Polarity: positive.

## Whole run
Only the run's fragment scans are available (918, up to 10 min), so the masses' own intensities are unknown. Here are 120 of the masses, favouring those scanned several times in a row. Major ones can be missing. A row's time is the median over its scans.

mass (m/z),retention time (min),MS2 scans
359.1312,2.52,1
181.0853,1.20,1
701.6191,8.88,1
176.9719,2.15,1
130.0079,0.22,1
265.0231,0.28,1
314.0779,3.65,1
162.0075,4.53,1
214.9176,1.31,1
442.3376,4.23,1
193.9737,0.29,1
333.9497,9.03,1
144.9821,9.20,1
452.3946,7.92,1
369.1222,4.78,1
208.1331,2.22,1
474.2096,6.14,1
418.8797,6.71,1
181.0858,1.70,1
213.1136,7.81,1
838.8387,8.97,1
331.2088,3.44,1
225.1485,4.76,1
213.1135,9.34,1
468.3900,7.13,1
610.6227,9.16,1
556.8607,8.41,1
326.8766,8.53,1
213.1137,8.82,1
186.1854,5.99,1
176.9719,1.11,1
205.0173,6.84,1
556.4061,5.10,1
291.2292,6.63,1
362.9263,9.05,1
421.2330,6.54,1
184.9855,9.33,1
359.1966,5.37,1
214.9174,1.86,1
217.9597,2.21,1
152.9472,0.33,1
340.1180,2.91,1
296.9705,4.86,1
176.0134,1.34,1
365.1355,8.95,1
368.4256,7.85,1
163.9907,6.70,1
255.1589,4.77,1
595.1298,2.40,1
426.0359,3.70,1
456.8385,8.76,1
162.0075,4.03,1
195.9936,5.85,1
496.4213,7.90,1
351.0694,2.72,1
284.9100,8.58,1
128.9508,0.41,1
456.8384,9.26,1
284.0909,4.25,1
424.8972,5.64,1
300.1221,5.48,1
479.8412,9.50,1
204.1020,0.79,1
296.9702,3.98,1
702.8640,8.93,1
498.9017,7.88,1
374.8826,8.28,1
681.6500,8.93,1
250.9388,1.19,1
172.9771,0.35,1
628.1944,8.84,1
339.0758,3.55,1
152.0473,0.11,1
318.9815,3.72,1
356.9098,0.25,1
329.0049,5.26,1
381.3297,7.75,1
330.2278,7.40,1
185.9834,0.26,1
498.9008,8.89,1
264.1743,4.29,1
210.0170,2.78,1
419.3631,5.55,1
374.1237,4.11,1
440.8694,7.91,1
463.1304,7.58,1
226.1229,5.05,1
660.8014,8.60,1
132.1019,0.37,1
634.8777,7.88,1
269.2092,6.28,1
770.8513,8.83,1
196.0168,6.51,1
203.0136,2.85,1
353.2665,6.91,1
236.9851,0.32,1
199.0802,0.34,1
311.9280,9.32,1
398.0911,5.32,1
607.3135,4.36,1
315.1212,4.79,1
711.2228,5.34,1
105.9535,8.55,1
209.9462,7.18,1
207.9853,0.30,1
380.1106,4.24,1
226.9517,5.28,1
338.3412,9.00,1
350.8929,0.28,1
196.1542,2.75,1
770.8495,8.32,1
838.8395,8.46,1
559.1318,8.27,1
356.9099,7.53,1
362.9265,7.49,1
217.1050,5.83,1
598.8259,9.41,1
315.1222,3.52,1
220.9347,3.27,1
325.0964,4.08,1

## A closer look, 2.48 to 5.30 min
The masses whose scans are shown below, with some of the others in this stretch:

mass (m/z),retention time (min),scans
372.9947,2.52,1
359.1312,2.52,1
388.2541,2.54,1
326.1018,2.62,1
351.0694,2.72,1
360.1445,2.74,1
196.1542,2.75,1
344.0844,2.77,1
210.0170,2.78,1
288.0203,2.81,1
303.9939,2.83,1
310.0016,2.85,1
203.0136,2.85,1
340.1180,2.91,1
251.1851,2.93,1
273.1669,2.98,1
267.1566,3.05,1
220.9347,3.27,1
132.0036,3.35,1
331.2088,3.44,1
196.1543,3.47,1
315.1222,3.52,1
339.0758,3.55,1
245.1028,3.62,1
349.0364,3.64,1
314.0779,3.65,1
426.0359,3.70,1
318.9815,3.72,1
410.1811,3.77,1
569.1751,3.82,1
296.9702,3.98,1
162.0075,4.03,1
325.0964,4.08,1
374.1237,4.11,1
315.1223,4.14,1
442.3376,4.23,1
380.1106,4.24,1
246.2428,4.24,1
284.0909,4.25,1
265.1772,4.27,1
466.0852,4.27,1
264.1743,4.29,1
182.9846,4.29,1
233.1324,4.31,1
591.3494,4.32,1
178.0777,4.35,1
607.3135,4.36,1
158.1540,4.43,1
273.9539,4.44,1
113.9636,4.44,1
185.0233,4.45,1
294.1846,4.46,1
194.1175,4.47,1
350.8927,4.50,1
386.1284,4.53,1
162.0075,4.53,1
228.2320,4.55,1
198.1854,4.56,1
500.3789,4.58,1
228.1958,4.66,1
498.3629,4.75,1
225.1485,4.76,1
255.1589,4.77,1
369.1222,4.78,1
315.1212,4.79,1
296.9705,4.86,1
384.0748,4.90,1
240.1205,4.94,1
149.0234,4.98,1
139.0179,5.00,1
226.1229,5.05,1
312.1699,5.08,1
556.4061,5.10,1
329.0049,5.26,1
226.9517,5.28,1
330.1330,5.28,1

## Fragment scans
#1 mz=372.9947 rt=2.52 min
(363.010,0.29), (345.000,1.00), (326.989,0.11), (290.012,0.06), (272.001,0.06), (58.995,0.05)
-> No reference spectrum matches. Candidate ion formulas, none certain: C16H9N2O5S2+, score 0.30. Mass differences fit CO to 345.000, CH2O2 to 326.989.

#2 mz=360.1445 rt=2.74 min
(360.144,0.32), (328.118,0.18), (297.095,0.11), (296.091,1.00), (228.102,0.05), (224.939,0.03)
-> Reads as metal adduct ion. Estimated probability 0.66.

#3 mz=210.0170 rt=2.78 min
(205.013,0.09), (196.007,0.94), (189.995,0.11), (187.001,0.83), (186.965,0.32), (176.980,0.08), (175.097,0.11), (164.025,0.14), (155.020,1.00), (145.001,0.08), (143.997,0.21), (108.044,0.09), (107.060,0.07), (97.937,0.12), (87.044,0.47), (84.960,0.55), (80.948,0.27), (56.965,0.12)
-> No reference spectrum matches. No confident formula.

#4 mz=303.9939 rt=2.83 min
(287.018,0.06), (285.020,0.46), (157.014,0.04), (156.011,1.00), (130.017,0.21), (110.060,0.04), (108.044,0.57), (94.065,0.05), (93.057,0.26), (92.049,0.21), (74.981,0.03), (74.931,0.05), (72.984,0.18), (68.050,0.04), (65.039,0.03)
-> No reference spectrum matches. No confident formula.

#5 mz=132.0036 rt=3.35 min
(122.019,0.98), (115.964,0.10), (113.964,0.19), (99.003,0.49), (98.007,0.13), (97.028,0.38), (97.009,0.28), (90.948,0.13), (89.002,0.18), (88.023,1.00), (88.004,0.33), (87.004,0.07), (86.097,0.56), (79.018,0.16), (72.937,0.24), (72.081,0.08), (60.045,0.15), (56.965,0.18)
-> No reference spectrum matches. No confident formula.

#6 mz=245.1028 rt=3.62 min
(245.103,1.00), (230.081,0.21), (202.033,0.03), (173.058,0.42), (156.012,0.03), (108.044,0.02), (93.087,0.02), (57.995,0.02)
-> Best ion formula, uncertain: C12H13N4O2+. Estimated probability 0.52.
Assigned peaks:
  108.044 C6H6NO+ loss of C6H7N3O
  173.058 C9H7N3O+•
  230.081 C11H10N4O2+•
  245.103 precursor

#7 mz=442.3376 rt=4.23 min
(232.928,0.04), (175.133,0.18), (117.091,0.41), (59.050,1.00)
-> Likely PPG (7), CC(O)COC(C)COC(C)COC(C)COC(C)COC(C)COC(C)CO (C21H44O8, [M+NH4]+). Estimated probability 0.84. Likely class: Organooxygen compounds.
Chance of each structure for C21H44O8 [M+NH4]+:
  PPG (7), CC(O)COC(C)COC(C)COC(C)COC(C)COC(C)COC(C)CO: 0.84
  CC(O)COCC(C)OCC(C)OCC(C)OCC(C)OCC(C)OCC(C)O: 0.03
  none of these: 0.13
Assigned peaks:
  59.050 C3H7O+
  117.091 C6H13O2+
  175.133 C9H19O3+

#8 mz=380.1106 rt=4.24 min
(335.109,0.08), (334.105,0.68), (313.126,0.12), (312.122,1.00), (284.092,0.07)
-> Likely formula C19H19NO6 ([M+Na]+, ion C19H19NNaO6+). Another ion of the same compound would help confirm this. Estimated probability 0.82.
Assigned peaks:
  284.092 C16H14NO4+ loss of C3H5NaO2
  334.105 C18H17NNaO4+ loss of CH2O2

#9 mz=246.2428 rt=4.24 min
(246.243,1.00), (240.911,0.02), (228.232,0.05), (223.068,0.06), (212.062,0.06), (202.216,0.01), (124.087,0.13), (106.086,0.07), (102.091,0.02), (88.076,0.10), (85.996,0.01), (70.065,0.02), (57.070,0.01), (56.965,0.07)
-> Composition C14H32NO2+; not identified further.

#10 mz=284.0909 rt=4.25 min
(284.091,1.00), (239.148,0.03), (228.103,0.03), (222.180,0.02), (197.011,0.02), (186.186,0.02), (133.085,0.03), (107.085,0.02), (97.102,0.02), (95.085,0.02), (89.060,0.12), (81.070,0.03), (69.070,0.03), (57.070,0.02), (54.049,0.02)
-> Best ion formula, uncertain: C16H14NO4+.

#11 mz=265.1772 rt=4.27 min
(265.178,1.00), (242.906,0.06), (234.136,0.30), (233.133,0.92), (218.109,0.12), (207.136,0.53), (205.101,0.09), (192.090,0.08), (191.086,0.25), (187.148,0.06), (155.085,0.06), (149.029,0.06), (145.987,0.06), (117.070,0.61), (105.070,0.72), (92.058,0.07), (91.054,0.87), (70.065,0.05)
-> Composition C19H22N+; not identified further. Estimated probability 0.92. Likely class: Dibenzocycloheptenes. The selected precursor is its M+1 isotope peak.

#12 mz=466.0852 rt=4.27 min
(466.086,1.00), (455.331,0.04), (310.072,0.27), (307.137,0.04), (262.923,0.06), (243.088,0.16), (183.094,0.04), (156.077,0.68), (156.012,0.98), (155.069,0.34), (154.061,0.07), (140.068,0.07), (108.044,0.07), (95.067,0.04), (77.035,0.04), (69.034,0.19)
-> Likely COc1cc(NS(=O)(=O)c2ccc(NS(=O)(=O)c3ccc(N)cc3)cc2)nc(OC)n1 (C18H19N5O6S2, [M+H]+). Estimated probability 0.74. Likely class: Benzene and substituted derivatives.
Chance of each structure for C18H19N5O6S2 [M+H]+:
  COc1cc(NS(=O)(=O)c2ccc(NS(=O)(=O)c3ccc(N)cc3)cc2)nc(OC)n1: 0.74
  none of these: 0.26
Assigned peaks:
  69.034 C4H5O+
  108.044 C6H6NO+
  154.061 C6H8N3O2+ (*Nc1cc(OC)nc(OC)n1)
  155.069 C6H9N3O2+•
  156.012 C6H6NO2S+ (*S(=O)(=O)c1ccc(N)cc1)
  156.077 C6H10N3O2+ (*Nc1cc(OC)nc(OC)n1)
  466.086 precursor

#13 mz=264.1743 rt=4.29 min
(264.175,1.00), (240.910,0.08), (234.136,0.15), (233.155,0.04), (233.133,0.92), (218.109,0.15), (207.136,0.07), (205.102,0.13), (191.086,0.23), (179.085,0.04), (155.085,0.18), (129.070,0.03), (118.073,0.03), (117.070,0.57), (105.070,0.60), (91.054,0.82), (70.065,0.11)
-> Likely Nortriptyline, CNCCC=C1c2ccccc2CCc2ccccc21 (C19H21N, [M+H]+). Estimated probability 0.75. Likely class: Dibenzocycloheptenes.
Chance of each structure for C19H21N [M+H]+:
  Nortriptyline, CNCCC=C1c2ccccc2CCc2ccccc21: 0.75
  none of these: 0.25
Assigned peaks:
  70.065 C4H8N+ loss of C15H14
  91.054 C7H7+ benzyl/tropylium
  105.070 C8H9+ loss of C11H13N
  117.070 C9H9+ loss of C10H13N
  155.085 C12H11+ loss of C7H11N
  179.085 C14H11+ loss of C5H11N
  191.086 C15H11+ loss of C4H11N
  205.102 C16H13+ (*C=C1c2ccccc2CCc2ccccc21)
  218.109 C17H14+•
  233.133 C18H17+ loss of CH5N
  264.175 precursor

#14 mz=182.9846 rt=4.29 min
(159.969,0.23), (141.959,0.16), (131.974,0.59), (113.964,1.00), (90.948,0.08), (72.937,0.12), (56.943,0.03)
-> Reads as inorganic or metal-containing ion. Estimated probability 0.80.

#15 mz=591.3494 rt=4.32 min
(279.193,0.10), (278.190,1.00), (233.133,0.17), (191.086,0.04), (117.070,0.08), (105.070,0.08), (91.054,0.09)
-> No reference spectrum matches. No confident formula.

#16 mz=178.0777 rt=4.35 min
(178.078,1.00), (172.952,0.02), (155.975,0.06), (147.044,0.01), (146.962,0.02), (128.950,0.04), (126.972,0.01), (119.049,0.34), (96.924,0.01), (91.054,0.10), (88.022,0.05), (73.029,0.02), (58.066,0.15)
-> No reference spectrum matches. No confident formula.

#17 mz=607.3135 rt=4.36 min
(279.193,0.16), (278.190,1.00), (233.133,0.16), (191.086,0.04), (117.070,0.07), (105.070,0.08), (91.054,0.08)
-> Best ion formula, uncertain: C33H43N4O7+. This scan alone may not settle the call. Estimated probability 0.70.
Assigned peaks:
  91.054 C7H7+
  105.070 C8H9+
  117.070 C9H9+
  233.133 C18H17+
  278.190 C20H24N+

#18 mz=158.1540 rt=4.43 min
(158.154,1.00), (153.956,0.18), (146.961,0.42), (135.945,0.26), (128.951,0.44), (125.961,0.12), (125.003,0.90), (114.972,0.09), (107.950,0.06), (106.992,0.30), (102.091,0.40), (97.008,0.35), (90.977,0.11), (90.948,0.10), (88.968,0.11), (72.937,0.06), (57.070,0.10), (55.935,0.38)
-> Likely formula C9H19NO ([M+H]+, ion C9H20NO+). Much of the strong signal is not assigned to this ion.

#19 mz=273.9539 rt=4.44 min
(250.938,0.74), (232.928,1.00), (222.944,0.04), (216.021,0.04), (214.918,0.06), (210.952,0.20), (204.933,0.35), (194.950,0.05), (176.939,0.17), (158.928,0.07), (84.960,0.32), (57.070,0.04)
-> Reads as inorganic or metal-containing ion. Estimated probability 0.80.

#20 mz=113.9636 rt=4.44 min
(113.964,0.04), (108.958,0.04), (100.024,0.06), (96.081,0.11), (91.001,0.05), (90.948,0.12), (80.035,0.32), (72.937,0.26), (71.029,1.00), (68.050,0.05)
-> Likely iron adduct ion: FeC2H4NO+. This scan alone may not settle the call. Estimated probability 0.95.

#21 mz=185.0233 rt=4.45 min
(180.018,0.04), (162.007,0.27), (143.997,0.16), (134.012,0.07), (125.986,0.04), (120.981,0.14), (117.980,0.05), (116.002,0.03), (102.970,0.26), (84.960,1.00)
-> Likely calcium adduct ion: CaC5H9N2O3+. Estimated probability 0.93.

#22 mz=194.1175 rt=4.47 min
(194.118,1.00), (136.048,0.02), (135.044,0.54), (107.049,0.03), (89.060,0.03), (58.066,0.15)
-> Tentatively (4-carboxyphenyl)methyl-trimethylazanium, C[N+](C)(C)Cc1ccc(C(=O)O)cc1 (C11H16NO2, [M]+). Estimated probability 0.58.
Chance of each structure for C11H16NO2 [M]+:
  (4-carboxyphenyl)methyl-trimethylazanium, C[N+](C)(C)Cc1ccc(C(=O)O)cc1: 0.58
  (3-carboxyphenyl)methyl-trimethylazanium, C[N+](C)(C)Cc1cccc(C(=O)O)c1: 0.06
  none of these: 0.36
Assigned peaks:
  58.066 C3H8N+ loss of C8H8O2
  107.049 C7H7O+ loss of C4H9NO
  135.044 C8H7O2+ loss of C3H9N
  194.118 precursor

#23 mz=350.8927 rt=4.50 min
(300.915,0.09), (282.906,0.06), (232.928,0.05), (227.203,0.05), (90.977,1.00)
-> Reads as inorganic or metal-containing ion. Estimated probability 0.80.

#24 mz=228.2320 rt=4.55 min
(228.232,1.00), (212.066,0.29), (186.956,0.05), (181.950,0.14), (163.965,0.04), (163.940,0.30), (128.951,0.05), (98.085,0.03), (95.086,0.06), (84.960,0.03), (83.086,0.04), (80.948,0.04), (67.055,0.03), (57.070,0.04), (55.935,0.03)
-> Reads as inorganic or metal-containing ion. This scan alone may not settle the call. Estimated probability 0.78.

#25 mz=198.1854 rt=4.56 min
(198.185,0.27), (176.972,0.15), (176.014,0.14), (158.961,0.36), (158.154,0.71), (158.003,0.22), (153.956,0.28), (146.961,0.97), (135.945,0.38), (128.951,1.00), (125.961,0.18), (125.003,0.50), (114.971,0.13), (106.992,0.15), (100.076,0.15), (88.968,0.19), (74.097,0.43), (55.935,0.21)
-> Composition C12H24NO+; not identified further. This scan alone may not settle the call. Much of the strong signal is not assigned to this ion.

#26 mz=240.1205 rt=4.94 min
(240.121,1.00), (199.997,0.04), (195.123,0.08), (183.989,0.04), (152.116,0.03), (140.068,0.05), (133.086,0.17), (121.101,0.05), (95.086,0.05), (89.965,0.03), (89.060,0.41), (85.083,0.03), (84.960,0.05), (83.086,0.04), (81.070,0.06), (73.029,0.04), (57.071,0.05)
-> Best ion formula, uncertain: C10H19NNaO4+. Estimated probability 0.65.
Assigned peaks:
  57.071 C4H9+ loss of C6H10NNaO4
  73.029 C3H5O2+ loss of C7H14NNaO2
  81.070 C6H9+ loss of C4H10NNaO4
  83.086 C6H11+ loss of C4H8NNaO4
  89.060 C4H9O2+ loss of C6H10NNaO2
  95.086 C7H11+ loss of C3H8NNaO4
  121.101 C9H13+
  133.086 C6H13O3+ loss of C4H6NNaO
  140.068 C5H11NNaO2+ loss of C5H8O2
  240.121 precursor

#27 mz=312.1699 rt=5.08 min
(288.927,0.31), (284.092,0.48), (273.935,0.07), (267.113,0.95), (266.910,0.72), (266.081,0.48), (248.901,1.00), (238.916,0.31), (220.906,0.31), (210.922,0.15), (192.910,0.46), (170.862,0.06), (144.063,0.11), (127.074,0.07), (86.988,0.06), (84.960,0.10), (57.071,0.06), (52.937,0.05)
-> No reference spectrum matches. No confident formula. Mass differences fit C2H7N to 267.113.

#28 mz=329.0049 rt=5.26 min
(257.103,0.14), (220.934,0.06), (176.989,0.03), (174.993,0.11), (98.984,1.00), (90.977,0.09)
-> Reads as inorganic or metal-containing ion. Estimated probability 0.80.

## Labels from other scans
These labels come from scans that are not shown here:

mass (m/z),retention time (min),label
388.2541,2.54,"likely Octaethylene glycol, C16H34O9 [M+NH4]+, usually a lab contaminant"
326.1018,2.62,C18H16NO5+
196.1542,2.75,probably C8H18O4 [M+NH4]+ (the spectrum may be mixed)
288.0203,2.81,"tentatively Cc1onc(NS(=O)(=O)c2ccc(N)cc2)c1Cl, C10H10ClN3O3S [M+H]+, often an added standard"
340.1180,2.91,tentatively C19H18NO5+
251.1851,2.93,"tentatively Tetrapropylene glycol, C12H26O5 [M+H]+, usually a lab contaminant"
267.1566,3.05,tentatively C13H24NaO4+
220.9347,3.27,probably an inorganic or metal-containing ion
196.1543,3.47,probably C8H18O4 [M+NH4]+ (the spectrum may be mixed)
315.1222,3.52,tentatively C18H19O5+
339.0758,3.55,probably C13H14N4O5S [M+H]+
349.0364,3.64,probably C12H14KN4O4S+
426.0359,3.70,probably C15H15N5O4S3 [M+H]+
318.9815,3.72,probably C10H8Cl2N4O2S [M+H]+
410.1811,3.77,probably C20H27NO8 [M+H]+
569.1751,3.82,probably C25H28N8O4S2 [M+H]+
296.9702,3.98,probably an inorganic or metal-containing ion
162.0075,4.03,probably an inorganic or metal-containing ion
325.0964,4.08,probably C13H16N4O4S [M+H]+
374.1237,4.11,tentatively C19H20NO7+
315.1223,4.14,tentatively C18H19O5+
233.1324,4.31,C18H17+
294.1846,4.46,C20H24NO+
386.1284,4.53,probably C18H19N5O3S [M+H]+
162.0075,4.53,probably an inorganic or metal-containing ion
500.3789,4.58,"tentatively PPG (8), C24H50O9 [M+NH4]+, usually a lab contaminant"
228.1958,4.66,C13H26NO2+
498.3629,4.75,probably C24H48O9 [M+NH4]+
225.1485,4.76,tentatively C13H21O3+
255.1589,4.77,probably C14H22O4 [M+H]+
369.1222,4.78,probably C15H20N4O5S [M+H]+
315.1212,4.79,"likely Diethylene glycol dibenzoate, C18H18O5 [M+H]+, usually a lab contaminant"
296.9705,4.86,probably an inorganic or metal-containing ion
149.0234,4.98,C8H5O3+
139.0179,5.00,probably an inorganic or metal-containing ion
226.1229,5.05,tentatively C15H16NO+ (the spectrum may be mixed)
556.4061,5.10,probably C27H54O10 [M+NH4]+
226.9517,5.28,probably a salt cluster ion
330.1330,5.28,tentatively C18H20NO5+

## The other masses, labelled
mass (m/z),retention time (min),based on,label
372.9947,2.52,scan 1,unknown
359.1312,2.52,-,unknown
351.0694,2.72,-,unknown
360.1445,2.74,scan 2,probably a metal adduct ion
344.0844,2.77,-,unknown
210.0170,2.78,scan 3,unknown
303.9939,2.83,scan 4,unknown
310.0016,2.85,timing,"probably [M+Na]+ of the molecule that gives 288.0203 (tentatively Cc1onc(NS(=O)(=O)c2ccc(N)cc2)c1Cl), often an added standard"
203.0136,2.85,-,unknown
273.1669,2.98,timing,"probably [M+Na]+ of the molecule that gives 251.1851 (tentatively Tetrapropylene glycol), usually a lab contaminant"
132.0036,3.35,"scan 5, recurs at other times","unknown (perhaps background, or a peak's tail)"
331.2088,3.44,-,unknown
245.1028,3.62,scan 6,tentatively C12H13N4O2+
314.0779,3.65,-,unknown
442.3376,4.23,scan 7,"likely PPG (7), C21H44O8 [M+NH4]+, usually a lab contaminant"
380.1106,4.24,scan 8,probably C19H19NO6 [M+Na]+
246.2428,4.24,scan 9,probably C14H32NO2+
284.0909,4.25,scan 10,tentatively C16H14NO4+
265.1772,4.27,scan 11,perhaps an isotope peak of C19H22N+
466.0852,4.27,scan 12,"likely COc1cc(NS(=O)(=O)c2ccc(NS(=O)(=O)c3ccc(N)cc3)cc2)nc(OC)n1, C18H19N5O6S2 [M+H]+, often an added standard"
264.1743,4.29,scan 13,"likely Nortriptyline, C19H21N [M+H]+"
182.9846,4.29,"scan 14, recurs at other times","probably an inorganic or metal-containing ion (perhaps background, or a peak's tail)"
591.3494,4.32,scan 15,unknown
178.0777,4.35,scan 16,unknown
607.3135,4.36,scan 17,tentatively C33H43N4O7+
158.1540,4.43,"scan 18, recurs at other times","probably C9H19NO [M+H]+ (the spectrum may be mixed) (perhaps background, or a peak's tail)"
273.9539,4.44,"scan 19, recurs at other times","probably an inorganic or metal-containing ion (perhaps background, or a peak's tail)"
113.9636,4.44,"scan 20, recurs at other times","probably an iron adduct ion (perhaps background, or a peak's tail)"
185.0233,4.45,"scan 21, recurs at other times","probably a calcium adduct ion (perhaps background, or a peak's tail)"
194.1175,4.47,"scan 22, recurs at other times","tentatively (4-carboxyphenyl)methyl-trimethylazanium, C11H16NO2 [M]+, usually a lab contaminant (perhaps background, or a peak's tail)"
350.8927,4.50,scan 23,probably an inorganic or metal-containing ion
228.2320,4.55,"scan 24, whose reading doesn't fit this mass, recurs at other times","unknown (perhaps background, or a peak's tail)"
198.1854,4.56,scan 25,probably C12H24NO+ (the spectrum may be mixed)
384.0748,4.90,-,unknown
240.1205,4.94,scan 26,tentatively C10H19NNaO4+
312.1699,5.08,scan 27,unknown
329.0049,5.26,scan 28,probably an inorganic or metal-containing ion

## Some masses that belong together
- At 2.81 min, 2 masses probably come from one molecule, tentatively Cc1onc(NS(=O)(=O)c2ccc(N)cc2)c1Cl (C10H10ClN3O3S), often an added standard: 288.0203 [M+H]+ and 310.0016 [M+Na]+.
- At 2.93 min, 2 masses probably come from one molecule, tentatively Tetrapropylene glycol (C12H26O5), usually a lab contaminant: 251.1851 [M+H]+ and 273.1669 [M+Na]+.